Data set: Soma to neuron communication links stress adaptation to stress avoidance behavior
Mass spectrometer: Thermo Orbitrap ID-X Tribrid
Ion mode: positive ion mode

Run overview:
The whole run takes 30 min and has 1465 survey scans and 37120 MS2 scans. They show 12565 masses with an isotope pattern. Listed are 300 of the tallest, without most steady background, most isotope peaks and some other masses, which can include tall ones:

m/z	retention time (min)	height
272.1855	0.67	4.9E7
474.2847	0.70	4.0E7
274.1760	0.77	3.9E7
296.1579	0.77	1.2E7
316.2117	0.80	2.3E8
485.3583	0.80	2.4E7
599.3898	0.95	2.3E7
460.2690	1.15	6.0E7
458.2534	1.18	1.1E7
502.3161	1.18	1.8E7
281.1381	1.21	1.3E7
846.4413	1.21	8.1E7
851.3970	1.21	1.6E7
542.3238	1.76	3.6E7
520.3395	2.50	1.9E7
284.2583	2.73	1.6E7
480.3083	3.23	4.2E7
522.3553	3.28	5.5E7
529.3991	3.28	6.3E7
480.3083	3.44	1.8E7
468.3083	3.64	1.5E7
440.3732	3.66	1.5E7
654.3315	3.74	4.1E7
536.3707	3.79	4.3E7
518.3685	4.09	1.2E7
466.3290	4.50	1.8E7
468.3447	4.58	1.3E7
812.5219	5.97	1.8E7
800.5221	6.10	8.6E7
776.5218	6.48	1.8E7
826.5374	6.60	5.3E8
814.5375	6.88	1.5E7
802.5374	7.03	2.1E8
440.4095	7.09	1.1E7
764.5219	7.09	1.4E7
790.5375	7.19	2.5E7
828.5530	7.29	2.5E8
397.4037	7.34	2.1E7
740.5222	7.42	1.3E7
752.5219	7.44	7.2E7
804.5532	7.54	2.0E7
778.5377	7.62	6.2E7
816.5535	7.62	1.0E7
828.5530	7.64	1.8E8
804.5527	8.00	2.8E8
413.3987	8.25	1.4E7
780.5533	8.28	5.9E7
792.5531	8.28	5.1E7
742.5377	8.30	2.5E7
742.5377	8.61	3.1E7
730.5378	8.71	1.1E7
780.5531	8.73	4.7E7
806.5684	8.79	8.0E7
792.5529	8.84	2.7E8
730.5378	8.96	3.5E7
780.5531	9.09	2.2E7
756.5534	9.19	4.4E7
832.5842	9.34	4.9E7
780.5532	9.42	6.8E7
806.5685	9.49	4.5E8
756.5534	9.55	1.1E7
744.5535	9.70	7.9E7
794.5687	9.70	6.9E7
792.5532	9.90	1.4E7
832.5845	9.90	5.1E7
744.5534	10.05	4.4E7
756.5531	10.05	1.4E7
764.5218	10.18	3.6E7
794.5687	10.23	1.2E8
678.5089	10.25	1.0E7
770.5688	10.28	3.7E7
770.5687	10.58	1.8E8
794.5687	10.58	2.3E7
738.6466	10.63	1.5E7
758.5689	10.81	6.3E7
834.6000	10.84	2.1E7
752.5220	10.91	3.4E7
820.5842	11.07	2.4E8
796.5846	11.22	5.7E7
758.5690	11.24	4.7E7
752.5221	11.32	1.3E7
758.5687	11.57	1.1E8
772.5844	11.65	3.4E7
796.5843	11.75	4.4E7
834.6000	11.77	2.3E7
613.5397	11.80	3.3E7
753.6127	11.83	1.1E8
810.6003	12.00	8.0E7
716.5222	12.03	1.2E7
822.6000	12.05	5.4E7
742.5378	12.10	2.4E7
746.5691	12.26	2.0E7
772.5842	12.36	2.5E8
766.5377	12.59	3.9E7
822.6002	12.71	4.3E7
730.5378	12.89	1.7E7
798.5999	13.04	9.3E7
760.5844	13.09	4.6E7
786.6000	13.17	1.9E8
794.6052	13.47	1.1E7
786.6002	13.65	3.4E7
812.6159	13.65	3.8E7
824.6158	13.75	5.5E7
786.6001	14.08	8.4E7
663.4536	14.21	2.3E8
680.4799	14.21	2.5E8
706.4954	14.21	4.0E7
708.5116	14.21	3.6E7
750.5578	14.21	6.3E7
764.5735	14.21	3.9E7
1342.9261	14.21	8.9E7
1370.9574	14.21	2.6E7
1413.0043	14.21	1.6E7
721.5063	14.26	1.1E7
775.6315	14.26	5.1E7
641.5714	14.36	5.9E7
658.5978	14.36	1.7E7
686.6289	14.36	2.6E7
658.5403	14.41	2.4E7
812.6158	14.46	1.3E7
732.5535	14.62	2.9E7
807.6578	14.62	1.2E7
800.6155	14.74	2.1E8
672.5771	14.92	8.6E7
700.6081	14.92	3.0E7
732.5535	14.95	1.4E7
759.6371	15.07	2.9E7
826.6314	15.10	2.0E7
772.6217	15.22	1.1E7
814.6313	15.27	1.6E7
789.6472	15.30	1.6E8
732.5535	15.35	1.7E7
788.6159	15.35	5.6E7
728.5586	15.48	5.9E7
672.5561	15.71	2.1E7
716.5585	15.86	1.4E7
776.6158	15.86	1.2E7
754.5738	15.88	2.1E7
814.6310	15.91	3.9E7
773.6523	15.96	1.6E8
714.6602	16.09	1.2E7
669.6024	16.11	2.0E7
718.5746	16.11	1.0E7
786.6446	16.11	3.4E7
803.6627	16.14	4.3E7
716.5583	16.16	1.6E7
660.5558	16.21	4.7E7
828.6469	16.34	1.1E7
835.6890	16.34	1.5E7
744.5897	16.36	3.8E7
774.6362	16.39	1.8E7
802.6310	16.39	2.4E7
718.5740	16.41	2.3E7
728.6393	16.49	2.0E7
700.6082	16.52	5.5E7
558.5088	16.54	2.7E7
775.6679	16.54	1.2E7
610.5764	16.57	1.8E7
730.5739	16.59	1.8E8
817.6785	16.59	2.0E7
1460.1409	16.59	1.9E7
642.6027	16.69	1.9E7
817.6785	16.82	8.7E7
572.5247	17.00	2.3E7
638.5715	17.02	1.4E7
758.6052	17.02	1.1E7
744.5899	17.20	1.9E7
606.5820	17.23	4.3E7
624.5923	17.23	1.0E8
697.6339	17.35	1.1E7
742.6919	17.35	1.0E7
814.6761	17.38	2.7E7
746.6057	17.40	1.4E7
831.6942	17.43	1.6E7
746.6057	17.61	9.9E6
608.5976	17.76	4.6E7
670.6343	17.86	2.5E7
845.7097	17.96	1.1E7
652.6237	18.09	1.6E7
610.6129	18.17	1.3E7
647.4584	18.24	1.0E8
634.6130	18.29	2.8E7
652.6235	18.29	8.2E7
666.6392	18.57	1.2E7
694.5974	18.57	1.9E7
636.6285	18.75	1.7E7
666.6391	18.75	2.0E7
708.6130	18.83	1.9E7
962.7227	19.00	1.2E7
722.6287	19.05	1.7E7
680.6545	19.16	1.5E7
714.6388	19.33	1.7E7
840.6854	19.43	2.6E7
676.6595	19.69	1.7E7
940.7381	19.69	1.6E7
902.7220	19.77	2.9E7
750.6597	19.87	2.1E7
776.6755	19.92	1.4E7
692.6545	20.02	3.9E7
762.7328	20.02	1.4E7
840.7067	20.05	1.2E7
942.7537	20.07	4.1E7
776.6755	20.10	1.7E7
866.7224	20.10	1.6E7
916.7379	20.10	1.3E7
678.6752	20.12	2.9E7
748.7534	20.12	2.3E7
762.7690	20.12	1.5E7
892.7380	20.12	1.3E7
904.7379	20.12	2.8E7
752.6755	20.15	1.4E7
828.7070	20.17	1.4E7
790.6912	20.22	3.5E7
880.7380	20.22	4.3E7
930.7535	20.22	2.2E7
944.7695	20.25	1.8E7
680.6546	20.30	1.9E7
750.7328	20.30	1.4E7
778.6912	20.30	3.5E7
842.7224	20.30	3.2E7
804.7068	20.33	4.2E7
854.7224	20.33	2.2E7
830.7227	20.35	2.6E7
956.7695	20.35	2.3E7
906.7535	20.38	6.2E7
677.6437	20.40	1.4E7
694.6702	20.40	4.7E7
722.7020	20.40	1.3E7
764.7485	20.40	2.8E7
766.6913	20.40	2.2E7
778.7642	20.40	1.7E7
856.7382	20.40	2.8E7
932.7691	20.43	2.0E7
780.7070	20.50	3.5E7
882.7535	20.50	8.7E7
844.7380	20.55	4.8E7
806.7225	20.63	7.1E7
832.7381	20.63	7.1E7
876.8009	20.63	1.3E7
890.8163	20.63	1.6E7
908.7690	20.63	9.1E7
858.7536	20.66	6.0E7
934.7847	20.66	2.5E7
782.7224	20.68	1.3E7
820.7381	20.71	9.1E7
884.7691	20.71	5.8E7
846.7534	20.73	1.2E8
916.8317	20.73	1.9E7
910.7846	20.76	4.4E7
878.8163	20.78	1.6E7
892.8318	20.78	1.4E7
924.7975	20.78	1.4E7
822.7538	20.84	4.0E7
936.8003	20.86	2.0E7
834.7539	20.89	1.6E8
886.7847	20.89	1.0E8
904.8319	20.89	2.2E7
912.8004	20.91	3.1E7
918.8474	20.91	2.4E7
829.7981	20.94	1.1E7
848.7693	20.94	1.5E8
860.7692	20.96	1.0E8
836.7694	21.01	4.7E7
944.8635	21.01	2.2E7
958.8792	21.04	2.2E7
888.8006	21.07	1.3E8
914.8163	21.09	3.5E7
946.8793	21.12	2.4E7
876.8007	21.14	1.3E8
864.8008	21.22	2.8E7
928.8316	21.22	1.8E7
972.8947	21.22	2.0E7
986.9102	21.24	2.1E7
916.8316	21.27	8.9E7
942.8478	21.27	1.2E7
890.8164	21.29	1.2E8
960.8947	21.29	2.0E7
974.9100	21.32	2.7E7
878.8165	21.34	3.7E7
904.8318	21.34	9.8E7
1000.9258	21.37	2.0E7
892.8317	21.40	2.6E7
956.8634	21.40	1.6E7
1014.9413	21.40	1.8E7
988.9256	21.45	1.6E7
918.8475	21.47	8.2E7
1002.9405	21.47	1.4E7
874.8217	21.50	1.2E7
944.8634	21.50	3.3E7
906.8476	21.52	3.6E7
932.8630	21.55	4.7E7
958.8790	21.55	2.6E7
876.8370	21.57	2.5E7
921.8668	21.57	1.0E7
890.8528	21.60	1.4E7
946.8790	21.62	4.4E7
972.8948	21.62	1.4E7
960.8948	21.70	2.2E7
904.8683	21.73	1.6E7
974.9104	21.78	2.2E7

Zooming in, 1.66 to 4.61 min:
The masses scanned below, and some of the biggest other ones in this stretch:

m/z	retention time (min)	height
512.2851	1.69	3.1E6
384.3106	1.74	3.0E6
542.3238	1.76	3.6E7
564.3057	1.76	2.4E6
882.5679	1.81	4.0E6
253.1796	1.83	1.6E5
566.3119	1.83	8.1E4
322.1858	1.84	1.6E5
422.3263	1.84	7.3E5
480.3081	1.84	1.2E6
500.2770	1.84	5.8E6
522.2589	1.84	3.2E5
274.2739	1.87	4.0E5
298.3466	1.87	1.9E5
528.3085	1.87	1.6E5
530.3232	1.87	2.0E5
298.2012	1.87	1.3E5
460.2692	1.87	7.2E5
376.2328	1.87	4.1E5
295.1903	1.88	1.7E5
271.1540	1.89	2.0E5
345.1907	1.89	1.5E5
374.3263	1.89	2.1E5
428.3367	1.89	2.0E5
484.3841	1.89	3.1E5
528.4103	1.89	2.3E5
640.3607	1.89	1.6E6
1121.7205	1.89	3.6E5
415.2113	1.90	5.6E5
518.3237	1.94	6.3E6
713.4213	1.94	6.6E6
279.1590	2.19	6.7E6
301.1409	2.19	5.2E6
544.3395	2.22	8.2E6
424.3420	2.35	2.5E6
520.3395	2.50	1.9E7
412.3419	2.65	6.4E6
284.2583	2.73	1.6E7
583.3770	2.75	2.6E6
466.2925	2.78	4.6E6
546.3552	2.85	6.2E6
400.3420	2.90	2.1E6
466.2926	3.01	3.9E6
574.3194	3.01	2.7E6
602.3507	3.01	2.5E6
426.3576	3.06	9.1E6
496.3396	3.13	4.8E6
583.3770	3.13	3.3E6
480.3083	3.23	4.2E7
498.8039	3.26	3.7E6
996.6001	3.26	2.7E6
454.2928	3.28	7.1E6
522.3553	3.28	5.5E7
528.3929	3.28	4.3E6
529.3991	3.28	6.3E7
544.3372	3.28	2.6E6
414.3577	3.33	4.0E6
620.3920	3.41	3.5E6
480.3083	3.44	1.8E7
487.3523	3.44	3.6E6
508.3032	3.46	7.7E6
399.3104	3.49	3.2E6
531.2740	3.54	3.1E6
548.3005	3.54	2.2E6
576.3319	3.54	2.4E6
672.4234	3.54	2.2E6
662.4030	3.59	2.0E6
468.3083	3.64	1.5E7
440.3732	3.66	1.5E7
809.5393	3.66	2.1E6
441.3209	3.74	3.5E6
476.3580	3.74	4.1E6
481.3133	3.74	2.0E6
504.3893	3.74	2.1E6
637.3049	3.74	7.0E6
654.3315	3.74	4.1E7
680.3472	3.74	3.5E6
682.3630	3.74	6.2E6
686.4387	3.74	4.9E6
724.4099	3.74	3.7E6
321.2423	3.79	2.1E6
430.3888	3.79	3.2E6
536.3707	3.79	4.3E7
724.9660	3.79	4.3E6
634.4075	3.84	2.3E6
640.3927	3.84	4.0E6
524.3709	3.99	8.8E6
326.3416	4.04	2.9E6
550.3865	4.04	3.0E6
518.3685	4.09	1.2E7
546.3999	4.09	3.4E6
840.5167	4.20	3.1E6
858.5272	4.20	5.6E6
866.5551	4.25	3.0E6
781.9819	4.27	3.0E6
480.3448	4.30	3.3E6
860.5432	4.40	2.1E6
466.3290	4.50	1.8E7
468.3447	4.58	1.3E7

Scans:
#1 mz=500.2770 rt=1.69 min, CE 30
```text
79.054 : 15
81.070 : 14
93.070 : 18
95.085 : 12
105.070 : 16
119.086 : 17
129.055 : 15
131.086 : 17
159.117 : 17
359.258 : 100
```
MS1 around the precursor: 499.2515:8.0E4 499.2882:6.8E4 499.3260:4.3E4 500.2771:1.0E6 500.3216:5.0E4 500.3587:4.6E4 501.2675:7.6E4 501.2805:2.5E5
Level 3: LPE 20:5 | C25H42NO7P | [M+H]+.
Fragment ions: 359.258 C23H35O3+ | 159.117 C12H15+ | 131.086 C10H11+ | 129.055 C6H9O3+ | 119.086 C9H11+ | 105.070 C8H9+ | 95.085 C7H11+ | 93.070 C7H9+ | 81.070 C6H9+ | 79.054 C6H7+

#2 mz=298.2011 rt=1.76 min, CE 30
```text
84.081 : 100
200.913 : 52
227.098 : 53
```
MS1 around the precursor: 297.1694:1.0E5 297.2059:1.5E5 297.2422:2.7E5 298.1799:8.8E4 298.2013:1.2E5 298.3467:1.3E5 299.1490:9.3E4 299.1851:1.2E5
Tentative composition C16H28NO4+. The spectrum may be mixed.

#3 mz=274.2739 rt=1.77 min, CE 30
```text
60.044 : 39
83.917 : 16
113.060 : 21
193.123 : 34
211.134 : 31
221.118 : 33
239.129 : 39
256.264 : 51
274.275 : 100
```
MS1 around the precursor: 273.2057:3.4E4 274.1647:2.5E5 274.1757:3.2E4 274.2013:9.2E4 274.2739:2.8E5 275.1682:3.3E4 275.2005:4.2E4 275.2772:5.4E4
Tentative composition C16H36NO2+. The spectrum may be mixed.

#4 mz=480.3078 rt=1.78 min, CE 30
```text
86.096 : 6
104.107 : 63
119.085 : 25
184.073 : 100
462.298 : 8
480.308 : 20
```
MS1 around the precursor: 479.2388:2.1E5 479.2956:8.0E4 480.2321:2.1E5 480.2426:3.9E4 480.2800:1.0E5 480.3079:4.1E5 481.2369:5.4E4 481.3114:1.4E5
Tentatively the lipid LPC 15:1 (C23H46NO7P, [M+H]+). The spectrum may be mixed.
Fragment ions: 480.308 C23H47NO7P+ (precursor) | 462.298 C23H45NO6P+ | 184.073 C5H15NO4P+ | 119.085 C9H11+ | 104.107 C5H14NO+ | 86.096 C5H12N+

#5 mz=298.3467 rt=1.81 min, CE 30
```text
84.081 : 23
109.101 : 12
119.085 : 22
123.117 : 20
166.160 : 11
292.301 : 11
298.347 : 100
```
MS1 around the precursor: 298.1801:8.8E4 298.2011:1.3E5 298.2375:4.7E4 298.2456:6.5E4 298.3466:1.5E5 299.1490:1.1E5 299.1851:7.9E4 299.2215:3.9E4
Tentative composition C20H44N+. A better scan would help confirm this. The spectrum may be mixed.

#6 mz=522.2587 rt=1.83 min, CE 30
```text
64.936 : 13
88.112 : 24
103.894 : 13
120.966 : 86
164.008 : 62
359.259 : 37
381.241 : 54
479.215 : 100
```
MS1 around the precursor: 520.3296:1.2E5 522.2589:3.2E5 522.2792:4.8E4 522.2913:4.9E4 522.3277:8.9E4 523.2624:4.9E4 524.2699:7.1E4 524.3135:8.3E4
Comes out with scan 1, and together they fit one molecule, C25H42NO7P, as [M+H]+ there and [M+Na]+ here. Tentatively the lipid LPE 20:5 (C25H42NO7P, [M+Na]+).
Fragment ions: 479.215 C23H37NaO7P+ | 381.241 C21H36NO3P+• | 164.008 C2H8NNaO4P+ | 88.112 C5H14N+

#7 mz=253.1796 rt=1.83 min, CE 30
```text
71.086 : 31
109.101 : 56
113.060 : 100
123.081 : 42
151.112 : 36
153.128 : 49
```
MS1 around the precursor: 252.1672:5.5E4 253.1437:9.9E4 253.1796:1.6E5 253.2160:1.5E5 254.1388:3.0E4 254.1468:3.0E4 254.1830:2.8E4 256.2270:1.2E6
Composition C15H25O3+; not identified further.
Fragment ions: 153.128 C10H17O+ | 151.112 C10H15O+ | 123.081 C8H11O+ | 113.060 C6H9O2+ | 109.101 C8H13+ | 71.086 C5H11+

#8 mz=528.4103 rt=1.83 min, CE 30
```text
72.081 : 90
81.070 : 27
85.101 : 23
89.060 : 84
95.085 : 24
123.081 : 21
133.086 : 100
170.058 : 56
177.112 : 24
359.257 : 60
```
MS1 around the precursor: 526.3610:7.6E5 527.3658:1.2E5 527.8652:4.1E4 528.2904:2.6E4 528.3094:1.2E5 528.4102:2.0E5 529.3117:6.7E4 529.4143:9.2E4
Tentative composition C26H58NO9+.
Fragment ions: 177.112 C8H17O4+ | 170.058 C8H10O4+• | 133.086 C6H13O3+ | 123.081 C8H11O+ | 95.085 C7H11+ | 89.060 C4H9O2+ | 85.101 C6H13+ | 81.070 C6H9+

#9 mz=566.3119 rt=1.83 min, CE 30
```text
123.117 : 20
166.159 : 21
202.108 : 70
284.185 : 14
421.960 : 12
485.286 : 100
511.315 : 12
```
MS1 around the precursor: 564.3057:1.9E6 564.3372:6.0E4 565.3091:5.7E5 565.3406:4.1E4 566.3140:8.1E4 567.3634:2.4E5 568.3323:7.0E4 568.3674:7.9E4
Tentative composition C28H48NNaO7P+. The selected precursor is its M+2 isotope peak.

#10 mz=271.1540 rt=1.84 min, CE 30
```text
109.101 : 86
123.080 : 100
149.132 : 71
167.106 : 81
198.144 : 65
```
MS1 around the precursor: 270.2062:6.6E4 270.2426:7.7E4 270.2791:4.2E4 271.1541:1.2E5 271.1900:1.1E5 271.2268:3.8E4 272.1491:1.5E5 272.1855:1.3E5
Tentative composition C14H23O5+. Another ion of the same compound would help confirm this. The spectrum may be mixed.
Fragment ions: 167.106 C10H15O2+ | 149.132 C11H17+ | 123.080 C8H11O+ | 109.101 C8H13+

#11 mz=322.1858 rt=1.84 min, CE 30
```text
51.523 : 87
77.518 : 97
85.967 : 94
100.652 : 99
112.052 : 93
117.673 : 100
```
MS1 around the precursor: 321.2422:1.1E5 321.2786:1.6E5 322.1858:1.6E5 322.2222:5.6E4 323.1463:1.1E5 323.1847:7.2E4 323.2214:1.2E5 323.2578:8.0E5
Tentative composition C14H28NO7+. A better scan would help confirm this. Some main peaks are unassigned, so the spectrum may be mixed.

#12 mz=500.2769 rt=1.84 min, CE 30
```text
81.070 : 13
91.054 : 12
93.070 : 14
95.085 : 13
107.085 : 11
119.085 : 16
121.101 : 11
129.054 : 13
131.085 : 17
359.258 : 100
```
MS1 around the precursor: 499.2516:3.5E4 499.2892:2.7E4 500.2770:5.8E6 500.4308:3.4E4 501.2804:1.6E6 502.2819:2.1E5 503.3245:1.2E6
LPE 20:5, C25H42NO7P, [M+H]+; lysophosphatidylethanolamine by its class-specific fragments.
Fragment ions: 359.258 C23H35O3+ | 131.085 C10H11+ | 129.054 C6H9O3+ | 121.101 C9H13+ | 119.085 C9H11+ | 107.085 C8H11+ | 95.085 C7H11+ | 93.070 C7H9+ | 91.054 C7H7+ | 81.070 C6H9+

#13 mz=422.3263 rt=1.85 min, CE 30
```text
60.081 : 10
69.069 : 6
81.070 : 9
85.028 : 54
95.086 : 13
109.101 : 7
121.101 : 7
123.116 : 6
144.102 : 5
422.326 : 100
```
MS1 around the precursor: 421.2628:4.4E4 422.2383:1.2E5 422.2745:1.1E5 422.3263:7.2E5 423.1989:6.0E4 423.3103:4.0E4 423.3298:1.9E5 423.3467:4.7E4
Composition C25H44NO4+; not identified further. Likely class: Fatty Acyls.
Fragment ions: 422.326 C25H44NO4+ (precursor) | 144.102 C7H14NO2+ | 123.116 C9H15+ | 121.101 C9H13+ | 109.101 C8H13+ | 95.086 C7H11+ | 85.028 C4H5O2+ | 81.070 C6H9+ | 69.069 C5H9+ | 60.081 C3H10N+

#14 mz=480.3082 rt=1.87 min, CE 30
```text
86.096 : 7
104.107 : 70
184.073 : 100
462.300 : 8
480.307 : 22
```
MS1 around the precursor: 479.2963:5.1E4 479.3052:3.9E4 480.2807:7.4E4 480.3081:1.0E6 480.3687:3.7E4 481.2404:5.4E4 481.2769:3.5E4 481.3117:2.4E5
[M+H]+ of LPC 15:1, C23H46NO7P (rule-based lipid annotation).
Fragment ions: 480.307 C23H47NO7P+ (precursor) | 184.073 C5H15NO4P+ | 104.107 C5H14NO+ | 86.096 C5H12N+

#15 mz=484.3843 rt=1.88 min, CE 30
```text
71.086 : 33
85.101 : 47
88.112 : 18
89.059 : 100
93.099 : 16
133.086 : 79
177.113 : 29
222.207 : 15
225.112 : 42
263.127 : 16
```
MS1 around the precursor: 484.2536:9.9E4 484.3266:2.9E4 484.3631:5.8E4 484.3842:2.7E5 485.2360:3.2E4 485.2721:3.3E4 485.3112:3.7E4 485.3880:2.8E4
[M+NH4]+ of C24H50O8; a weak lead is CCCCCCCCCCOCCOCCOCCOCCOCCOCCOCCO or something close to it. The spectrum may be mixed.
Fragment ions: 225.112 C12H17O4+ | 133.086 C6H13O3+ | 89.059 C4H9O2+ | 85.101 C6H13+ | 71.086 C5H11+

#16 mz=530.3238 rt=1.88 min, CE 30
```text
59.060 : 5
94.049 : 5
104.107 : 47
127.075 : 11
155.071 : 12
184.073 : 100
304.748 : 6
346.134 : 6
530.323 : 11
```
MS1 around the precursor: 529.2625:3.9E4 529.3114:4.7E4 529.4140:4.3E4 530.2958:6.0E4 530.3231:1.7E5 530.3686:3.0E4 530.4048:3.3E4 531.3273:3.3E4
[M+H]+ of LPC 19:4, C27H48NO7P (rule-based lipid annotation).
Fragment ions: 530.323 C27H49NO7P+ (precursor) | 184.073 C5H15NO4P+ | 127.075 C7H11O2+ | 104.107 C5H14NO+ | 94.049 C2H8NO3+

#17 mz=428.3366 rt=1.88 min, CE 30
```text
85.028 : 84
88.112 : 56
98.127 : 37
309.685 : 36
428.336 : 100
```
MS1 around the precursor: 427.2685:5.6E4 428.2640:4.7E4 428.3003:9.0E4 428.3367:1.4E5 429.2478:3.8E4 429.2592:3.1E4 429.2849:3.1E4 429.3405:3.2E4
Tentative composition C24H46NO5+. Another ion of the same compound would help confirm this. The spectrum may be mixed.
Fragment ions: 428.336 C24H46NO5+ (precursor) | 88.112 C5H14N+ | 85.028 C4H5O2+

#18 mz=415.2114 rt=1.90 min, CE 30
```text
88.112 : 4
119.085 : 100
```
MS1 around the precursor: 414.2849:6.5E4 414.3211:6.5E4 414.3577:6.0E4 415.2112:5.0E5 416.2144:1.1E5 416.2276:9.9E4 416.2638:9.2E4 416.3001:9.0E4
Tentative composition C24H31O6+.
Fragment ions: 119.085 C9H11+

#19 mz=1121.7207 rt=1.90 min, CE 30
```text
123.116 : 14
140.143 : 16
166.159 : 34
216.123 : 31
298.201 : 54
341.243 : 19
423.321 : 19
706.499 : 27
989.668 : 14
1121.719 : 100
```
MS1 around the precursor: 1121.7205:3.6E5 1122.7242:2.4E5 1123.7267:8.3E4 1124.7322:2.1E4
Low-mass fragments fit 166.159 C11H20N+, 140.143 C9H18N+, 123.116 C9H15+. No confident formula. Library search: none.

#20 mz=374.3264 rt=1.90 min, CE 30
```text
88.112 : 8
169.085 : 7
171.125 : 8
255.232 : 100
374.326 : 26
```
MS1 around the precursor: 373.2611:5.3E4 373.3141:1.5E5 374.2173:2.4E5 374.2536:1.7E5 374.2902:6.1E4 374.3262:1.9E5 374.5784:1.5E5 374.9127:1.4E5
Ion C21H44NO4+, likely [M]+ of C21H44NO4; structure open. The spectrum may be mixed.
Fragment ions: 374.326 C21H44NO4+ (precursor) | 255.232 C16H31O2+ | 169.085 C9H13O3+ | 88.112 C5H14N+
Structure candidates for C21H44NO4 [M]+, most likely first: bis(2-hydroxyethyl)-methyl-(2-tetradecanoyloxyethyl)azanium, CCCCCCCCCCCCCC(=O)OCC[N+](C)(CCO)CCO: 0.42 | something else: 0.58

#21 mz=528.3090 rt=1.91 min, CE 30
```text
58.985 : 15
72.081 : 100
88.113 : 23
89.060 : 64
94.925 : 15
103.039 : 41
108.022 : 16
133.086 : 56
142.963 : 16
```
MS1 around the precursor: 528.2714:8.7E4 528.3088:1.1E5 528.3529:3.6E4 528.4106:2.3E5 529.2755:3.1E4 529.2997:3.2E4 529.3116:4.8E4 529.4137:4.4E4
Low-mass fragments fit 103.039 C4H7O3+, 89.060 C4H9O2+, 72.081 C4H10N+. Often a marker: 89.060 (polyethylene glycol unit); isomers are possible. No confident formula. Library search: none. The spectrum may be mixed.

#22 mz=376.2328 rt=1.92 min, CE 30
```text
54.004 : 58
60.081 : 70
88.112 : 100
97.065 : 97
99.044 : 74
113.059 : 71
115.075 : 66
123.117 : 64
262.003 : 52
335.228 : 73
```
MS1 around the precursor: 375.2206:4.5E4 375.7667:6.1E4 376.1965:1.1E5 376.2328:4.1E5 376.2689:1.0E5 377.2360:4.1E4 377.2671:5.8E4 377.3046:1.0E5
Tentative composition C18H34NO7+. A better scan would help confirm this.
Fragment ions: 123.117 C9H15+ | 115.075 C6H11O2+ | 113.059 C6H9O2+ | 99.044 C5H7O2+ | 97.065 C6H9O+ | 88.112 C5H14N+ | 60.081 C3H10N+

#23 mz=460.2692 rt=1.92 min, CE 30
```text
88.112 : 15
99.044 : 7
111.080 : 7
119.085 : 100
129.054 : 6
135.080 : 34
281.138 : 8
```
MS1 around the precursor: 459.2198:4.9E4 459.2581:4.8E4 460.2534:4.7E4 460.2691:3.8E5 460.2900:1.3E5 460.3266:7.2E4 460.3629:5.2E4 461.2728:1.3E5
Tentative composition C26H38NO6+. A better scan would help confirm this.
Fragment ions: 281.138 C15H21O5+ | 135.080 C9H11O+ | 129.054 C6H9O3+ | 119.085 C9H11+ | 111.080 C7H11O+ | 99.044 C5H7O2+

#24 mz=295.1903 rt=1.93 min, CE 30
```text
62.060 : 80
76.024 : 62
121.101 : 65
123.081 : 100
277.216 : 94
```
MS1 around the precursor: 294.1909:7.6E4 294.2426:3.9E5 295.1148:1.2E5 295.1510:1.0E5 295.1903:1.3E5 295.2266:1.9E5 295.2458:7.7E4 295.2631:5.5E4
Tentative composition C17H27O4+. The spectrum may be mixed.

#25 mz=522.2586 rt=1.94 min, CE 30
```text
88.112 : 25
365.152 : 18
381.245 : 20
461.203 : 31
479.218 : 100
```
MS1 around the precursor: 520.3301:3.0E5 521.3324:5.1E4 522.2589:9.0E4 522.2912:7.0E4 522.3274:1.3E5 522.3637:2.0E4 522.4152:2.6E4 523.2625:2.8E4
This mass peaks at the same time as that of scan 1, and together they fit one molecule, C25H42NO7P, as [M+H]+ there and [M+Na]+ here. So this ion is probably C25H42NNaO7P+.

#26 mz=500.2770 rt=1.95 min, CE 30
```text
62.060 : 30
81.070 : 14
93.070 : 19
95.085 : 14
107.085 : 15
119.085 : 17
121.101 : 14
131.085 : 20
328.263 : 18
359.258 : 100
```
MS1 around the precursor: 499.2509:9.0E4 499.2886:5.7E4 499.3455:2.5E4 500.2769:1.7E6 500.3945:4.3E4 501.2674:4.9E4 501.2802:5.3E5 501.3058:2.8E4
[M+H]+ of LPE 20:5, C25H42NO7P (rule-based lipid annotation).
Fragment ions: 359.258 C23H35O3+ | 328.263 C22H34NO+ | 131.085 C10H11+ | 121.101 C9H13+ | 119.085 C9H11+ | 107.085 C8H11+ | 95.085 C7H11+ | 93.070 C7H9+ | 81.070 C6H9+ | 62.060 C2H8NO+

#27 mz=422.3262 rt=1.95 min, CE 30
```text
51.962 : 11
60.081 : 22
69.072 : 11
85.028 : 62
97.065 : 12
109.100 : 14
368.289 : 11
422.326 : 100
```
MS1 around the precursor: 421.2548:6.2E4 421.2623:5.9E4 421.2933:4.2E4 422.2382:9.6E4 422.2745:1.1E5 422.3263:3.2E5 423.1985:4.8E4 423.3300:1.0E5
Composition C25H44NO4+; not identified further.
Fragment ions: 422.326 C25H44NO4+ (precursor) | 109.100 C8H13+ | 97.065 C6H9O+ | 85.028 C4H5O2+ | 60.081 C3H10N+

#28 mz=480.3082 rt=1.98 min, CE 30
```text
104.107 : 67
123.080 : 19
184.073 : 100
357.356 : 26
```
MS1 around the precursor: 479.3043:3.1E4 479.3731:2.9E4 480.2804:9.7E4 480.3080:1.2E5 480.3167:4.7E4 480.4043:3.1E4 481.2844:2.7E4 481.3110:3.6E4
Probably LPC 15:1, C23H46NO7P, as [M+H]+. The spectrum may be mixed.
Fragment ions: 184.073 C5H15NO4P+ | 123.080 C8H11O+ | 104.107 C5H14NO+

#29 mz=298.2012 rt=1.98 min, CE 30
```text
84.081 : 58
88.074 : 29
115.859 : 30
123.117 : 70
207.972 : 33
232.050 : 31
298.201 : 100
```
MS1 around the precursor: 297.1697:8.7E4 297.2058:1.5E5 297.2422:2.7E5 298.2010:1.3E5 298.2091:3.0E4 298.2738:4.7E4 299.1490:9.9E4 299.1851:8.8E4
Tentative composition C16H28NO4+. The spectrum may be mixed.
Fragment ions: 298.201 C16H28NO4+ (precursor) | 123.117 C9H15+ | 84.081 C5H10N+

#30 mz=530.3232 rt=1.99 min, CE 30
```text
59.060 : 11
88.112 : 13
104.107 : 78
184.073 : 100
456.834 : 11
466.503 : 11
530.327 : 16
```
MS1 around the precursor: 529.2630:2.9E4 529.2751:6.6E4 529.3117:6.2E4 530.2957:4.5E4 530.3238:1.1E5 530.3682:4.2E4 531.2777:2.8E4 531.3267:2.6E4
Fragments are those of a lysophosphatidylcholine. Mass fits LPC 19:4, C27H48NO7P, as [M+H]+.
Fragment ions: 530.327 C27H49NO7P+ (precursor) | 184.073 C5H15NO4P+ | 104.107 C5H14NO+ | 88.112 C5H14N+

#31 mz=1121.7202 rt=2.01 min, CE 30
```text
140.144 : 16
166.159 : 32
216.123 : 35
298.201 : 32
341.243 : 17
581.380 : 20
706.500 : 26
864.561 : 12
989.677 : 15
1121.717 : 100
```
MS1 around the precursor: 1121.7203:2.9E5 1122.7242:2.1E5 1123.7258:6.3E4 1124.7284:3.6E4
Precursor loses C5H8O4 to 989.677. Low-mass fragments fit 166.159 C11H20N+, 140.144 C9H18N+. No confident formula. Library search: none.

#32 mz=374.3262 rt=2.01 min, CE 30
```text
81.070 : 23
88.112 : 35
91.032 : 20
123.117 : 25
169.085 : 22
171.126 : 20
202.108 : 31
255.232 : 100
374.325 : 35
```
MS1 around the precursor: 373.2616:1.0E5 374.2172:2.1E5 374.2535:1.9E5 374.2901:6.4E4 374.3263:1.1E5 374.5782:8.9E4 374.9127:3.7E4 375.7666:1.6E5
Ion C21H44NO4+, likely [M]+ of C21H44NO4; structure open. The spectrum may be mixed.
Fragment ions: 374.325 C21H44NO4+ (precursor) | 255.232 C16H31O2+ | 169.085 C9H13O3+ | 123.117 C9H15+ | 88.112 C5H14N+ | 81.070 C6H9+
Structure candidates for C21H44NO4 [M]+, most likely first: bis(2-hydroxyethyl)-methyl-(2-tetradecanoyloxyethyl)azanium, CCCCCCCCCCCCCC(=O)OCC[N+](C)(CCO)CCO: 0.42 | something else: 0.58

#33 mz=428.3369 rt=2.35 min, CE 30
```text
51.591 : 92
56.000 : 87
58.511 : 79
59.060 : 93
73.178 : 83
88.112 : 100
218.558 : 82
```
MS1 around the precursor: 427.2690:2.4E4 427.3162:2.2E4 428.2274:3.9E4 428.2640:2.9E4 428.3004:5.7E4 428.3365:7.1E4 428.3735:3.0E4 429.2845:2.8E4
Tentative composition C24H46NO5+. A better scan would help confirm this. Some main peaks are unassigned, so the spectrum may be mixed. The spectrum may be mixed.

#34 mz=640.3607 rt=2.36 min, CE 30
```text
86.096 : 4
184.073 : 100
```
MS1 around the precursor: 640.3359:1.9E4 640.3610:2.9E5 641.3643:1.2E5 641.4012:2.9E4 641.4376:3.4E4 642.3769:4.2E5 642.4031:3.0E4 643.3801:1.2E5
Tentative composition C31H56NNaO9P+. Another ion of the same compound would help confirm this.
Fragment ions: 86.096 C5H12N+

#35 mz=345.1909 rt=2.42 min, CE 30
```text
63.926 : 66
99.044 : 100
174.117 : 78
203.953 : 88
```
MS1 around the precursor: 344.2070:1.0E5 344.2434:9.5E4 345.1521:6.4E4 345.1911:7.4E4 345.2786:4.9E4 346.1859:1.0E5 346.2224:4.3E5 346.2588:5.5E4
Tentative composition C17H29O7+. Another ion of the same compound would help confirm this. Some main peaks are unassigned, so the spectrum may be mixed. The spectrum may be mixed.

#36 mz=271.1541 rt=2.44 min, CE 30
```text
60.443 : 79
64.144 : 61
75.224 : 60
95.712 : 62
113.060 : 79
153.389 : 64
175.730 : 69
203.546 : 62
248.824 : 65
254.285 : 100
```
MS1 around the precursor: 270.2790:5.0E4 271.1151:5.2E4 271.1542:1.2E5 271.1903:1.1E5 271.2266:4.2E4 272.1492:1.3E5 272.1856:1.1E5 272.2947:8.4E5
Tentative composition C14H23O5+. Another ion of the same compound would help confirm this. Some main peaks are unassigned, so the spectrum may be mixed. The spectrum may be mixed.

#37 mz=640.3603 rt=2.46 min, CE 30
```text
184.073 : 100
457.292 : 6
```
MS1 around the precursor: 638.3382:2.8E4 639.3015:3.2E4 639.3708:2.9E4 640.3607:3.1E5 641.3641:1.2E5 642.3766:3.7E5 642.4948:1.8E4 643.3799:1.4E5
Tentative composition C31H56NNaO9P+. Another ion of the same compound would help confirm this.

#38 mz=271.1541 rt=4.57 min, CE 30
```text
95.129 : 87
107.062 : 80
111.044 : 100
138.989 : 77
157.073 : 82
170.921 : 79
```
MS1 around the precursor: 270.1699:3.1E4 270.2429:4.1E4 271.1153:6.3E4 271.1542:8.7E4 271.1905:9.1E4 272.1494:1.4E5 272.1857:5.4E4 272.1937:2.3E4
Composition C14H23O5+; not identified further. Another ion of the same compound would help confirm this. Some main peaks are unassigned, so the spectrum may be mixed. The spectrum may be mixed.

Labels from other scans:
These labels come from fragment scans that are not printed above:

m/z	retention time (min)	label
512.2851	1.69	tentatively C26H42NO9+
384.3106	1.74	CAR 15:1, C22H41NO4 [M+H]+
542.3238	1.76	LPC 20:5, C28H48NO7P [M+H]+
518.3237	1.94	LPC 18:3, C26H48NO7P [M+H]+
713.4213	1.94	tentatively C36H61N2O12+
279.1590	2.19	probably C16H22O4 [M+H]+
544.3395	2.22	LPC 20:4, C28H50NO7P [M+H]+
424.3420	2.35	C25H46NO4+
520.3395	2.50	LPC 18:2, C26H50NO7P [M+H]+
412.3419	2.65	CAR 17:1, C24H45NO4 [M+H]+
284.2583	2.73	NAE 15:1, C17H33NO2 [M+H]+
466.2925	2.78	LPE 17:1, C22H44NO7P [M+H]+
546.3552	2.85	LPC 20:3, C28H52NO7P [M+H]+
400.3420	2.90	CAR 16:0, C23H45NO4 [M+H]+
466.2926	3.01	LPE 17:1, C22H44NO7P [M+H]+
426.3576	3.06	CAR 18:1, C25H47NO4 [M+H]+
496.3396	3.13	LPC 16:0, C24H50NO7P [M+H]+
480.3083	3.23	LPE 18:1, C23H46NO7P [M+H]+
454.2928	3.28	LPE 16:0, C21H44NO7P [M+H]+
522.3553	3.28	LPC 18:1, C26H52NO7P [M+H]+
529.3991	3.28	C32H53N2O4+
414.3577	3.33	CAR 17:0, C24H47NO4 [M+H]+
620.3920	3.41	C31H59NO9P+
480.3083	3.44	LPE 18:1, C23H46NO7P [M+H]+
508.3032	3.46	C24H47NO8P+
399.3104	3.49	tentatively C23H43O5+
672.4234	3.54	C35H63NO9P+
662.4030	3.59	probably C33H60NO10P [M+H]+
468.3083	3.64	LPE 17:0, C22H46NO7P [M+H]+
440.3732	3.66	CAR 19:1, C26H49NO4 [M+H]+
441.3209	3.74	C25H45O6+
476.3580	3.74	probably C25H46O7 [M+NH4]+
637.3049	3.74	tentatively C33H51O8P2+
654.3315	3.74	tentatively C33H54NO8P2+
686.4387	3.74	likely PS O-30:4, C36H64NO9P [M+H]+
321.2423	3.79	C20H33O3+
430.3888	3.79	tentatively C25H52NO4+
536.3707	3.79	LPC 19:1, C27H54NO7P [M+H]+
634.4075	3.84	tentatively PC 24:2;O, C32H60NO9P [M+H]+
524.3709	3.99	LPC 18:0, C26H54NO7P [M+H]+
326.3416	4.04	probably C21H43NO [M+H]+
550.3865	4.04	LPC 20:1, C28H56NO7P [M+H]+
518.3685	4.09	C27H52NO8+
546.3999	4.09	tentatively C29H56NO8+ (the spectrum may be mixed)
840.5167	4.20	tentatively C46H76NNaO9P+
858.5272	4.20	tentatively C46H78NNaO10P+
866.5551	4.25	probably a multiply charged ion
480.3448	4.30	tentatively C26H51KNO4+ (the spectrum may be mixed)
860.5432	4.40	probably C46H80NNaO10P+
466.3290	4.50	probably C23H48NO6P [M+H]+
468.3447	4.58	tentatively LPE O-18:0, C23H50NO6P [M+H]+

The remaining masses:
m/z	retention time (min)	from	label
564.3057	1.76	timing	probably [M+Na]+ of the molecule that gives 542.3238 (LPC 20:5)
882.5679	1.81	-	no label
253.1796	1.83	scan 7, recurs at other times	C15H25O3+ (perhaps background, or a peak's tail)
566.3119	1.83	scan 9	perhaps an isotope peak of C28H48NNaO7P+
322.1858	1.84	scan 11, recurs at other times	tentatively C14H28NO7+ (the spectrum may be mixed) (perhaps background, or a peak's tail)
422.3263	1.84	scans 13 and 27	C25H44NO4+
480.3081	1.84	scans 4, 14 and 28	LPC 15:1, C23H46NO7P [M+H]+
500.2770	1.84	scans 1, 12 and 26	LPE 20:5, C25H42NO7P [M+H]+
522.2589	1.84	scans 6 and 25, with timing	probably [M+Na]+ of the molecule that gives 500.2770 (LPE 20:5)
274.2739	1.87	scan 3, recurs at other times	tentatively C16H36NO2+ (the spectrum may be mixed) (perhaps background, or a peak's tail)
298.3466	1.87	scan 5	tentatively C20H44N+ (the spectrum may be mixed)
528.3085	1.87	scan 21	no label
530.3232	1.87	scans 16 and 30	LPC 19:4, C27H48NO7P [M+H]+
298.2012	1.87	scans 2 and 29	tentatively C16H28NO4+ (the spectrum may be mixed)
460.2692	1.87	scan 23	tentatively C26H38NO6+
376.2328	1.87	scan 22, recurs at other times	tentatively C18H34NO7+ (perhaps background, or a peak's tail)
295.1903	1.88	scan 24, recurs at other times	tentatively C17H27O4+ (the spectrum may be mixed) (perhaps background, or a peak's tail)
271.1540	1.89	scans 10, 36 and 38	tentatively C14H23O5+ (the spectrum may be mixed)
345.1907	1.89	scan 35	tentatively C17H29O7+ (the spectrum may be mixed)
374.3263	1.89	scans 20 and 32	probably C21H44NO4 [M]+ (the spectrum may be mixed)
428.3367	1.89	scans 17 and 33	tentatively C24H46NO5+ (the spectrum may be mixed)
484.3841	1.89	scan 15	tentatively CCCCCCCCCCOCCOCCOCCOCCOCCOCCOCCO or an isomer, C24H50O8 [M+NH4]+ (the spectrum may be mixed), usually a lab contaminant
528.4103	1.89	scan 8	tentatively C26H58NO9+
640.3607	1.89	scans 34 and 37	tentatively C31H56NNaO9P+
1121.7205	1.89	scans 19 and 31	no label
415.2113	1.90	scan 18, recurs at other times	tentatively C24H31O6+ (perhaps background, or a peak's tail)
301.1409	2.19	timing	probably [M+Na]+ of the molecule that gives 279.1590 (C16H22O4)
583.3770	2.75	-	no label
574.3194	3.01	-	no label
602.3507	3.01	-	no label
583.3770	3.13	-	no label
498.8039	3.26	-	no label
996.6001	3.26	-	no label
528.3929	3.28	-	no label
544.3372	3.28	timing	probably [M+Na]+ of the molecule that gives 522.3553 (LPC 18:1)
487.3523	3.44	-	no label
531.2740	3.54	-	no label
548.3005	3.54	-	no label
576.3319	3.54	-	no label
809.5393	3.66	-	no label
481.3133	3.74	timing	probably [M+Na]+ of the molecule that gives 476.3580 (C25H46O7)
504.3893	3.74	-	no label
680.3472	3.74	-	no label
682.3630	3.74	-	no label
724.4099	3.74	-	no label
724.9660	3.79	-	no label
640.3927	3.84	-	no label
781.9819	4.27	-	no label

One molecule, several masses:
- At 1.76 min, 2 masses probably come from one molecule, LPC 20:5 (C28H48NO7P): 542.3238 [M+H]+ and 564.3057 [M+Na]+.
- At 1.84 min, 2 masses probably come from one molecule, LPE 20:5 (C25H42NO7P): 500.2770 [M+H]+ and 522.2589 [M+Na]+.
- At 2.19 min, 2 masses probably come from one molecule, C16H22O4: 279.1590 [M+H]+ and 301.1409 [M+Na]+.
- At 3.28 min, 2 masses probably come from one molecule, LPC 18:1 (C26H52NO7P): 522.3553 [M+H]+ and 544.3372 [M+Na]+.
- At 3.74 min, 2 masses probably come from one molecule, C25H46O7: 476.3580 [M+NH4]+ and 481.3133 [M+Na]+.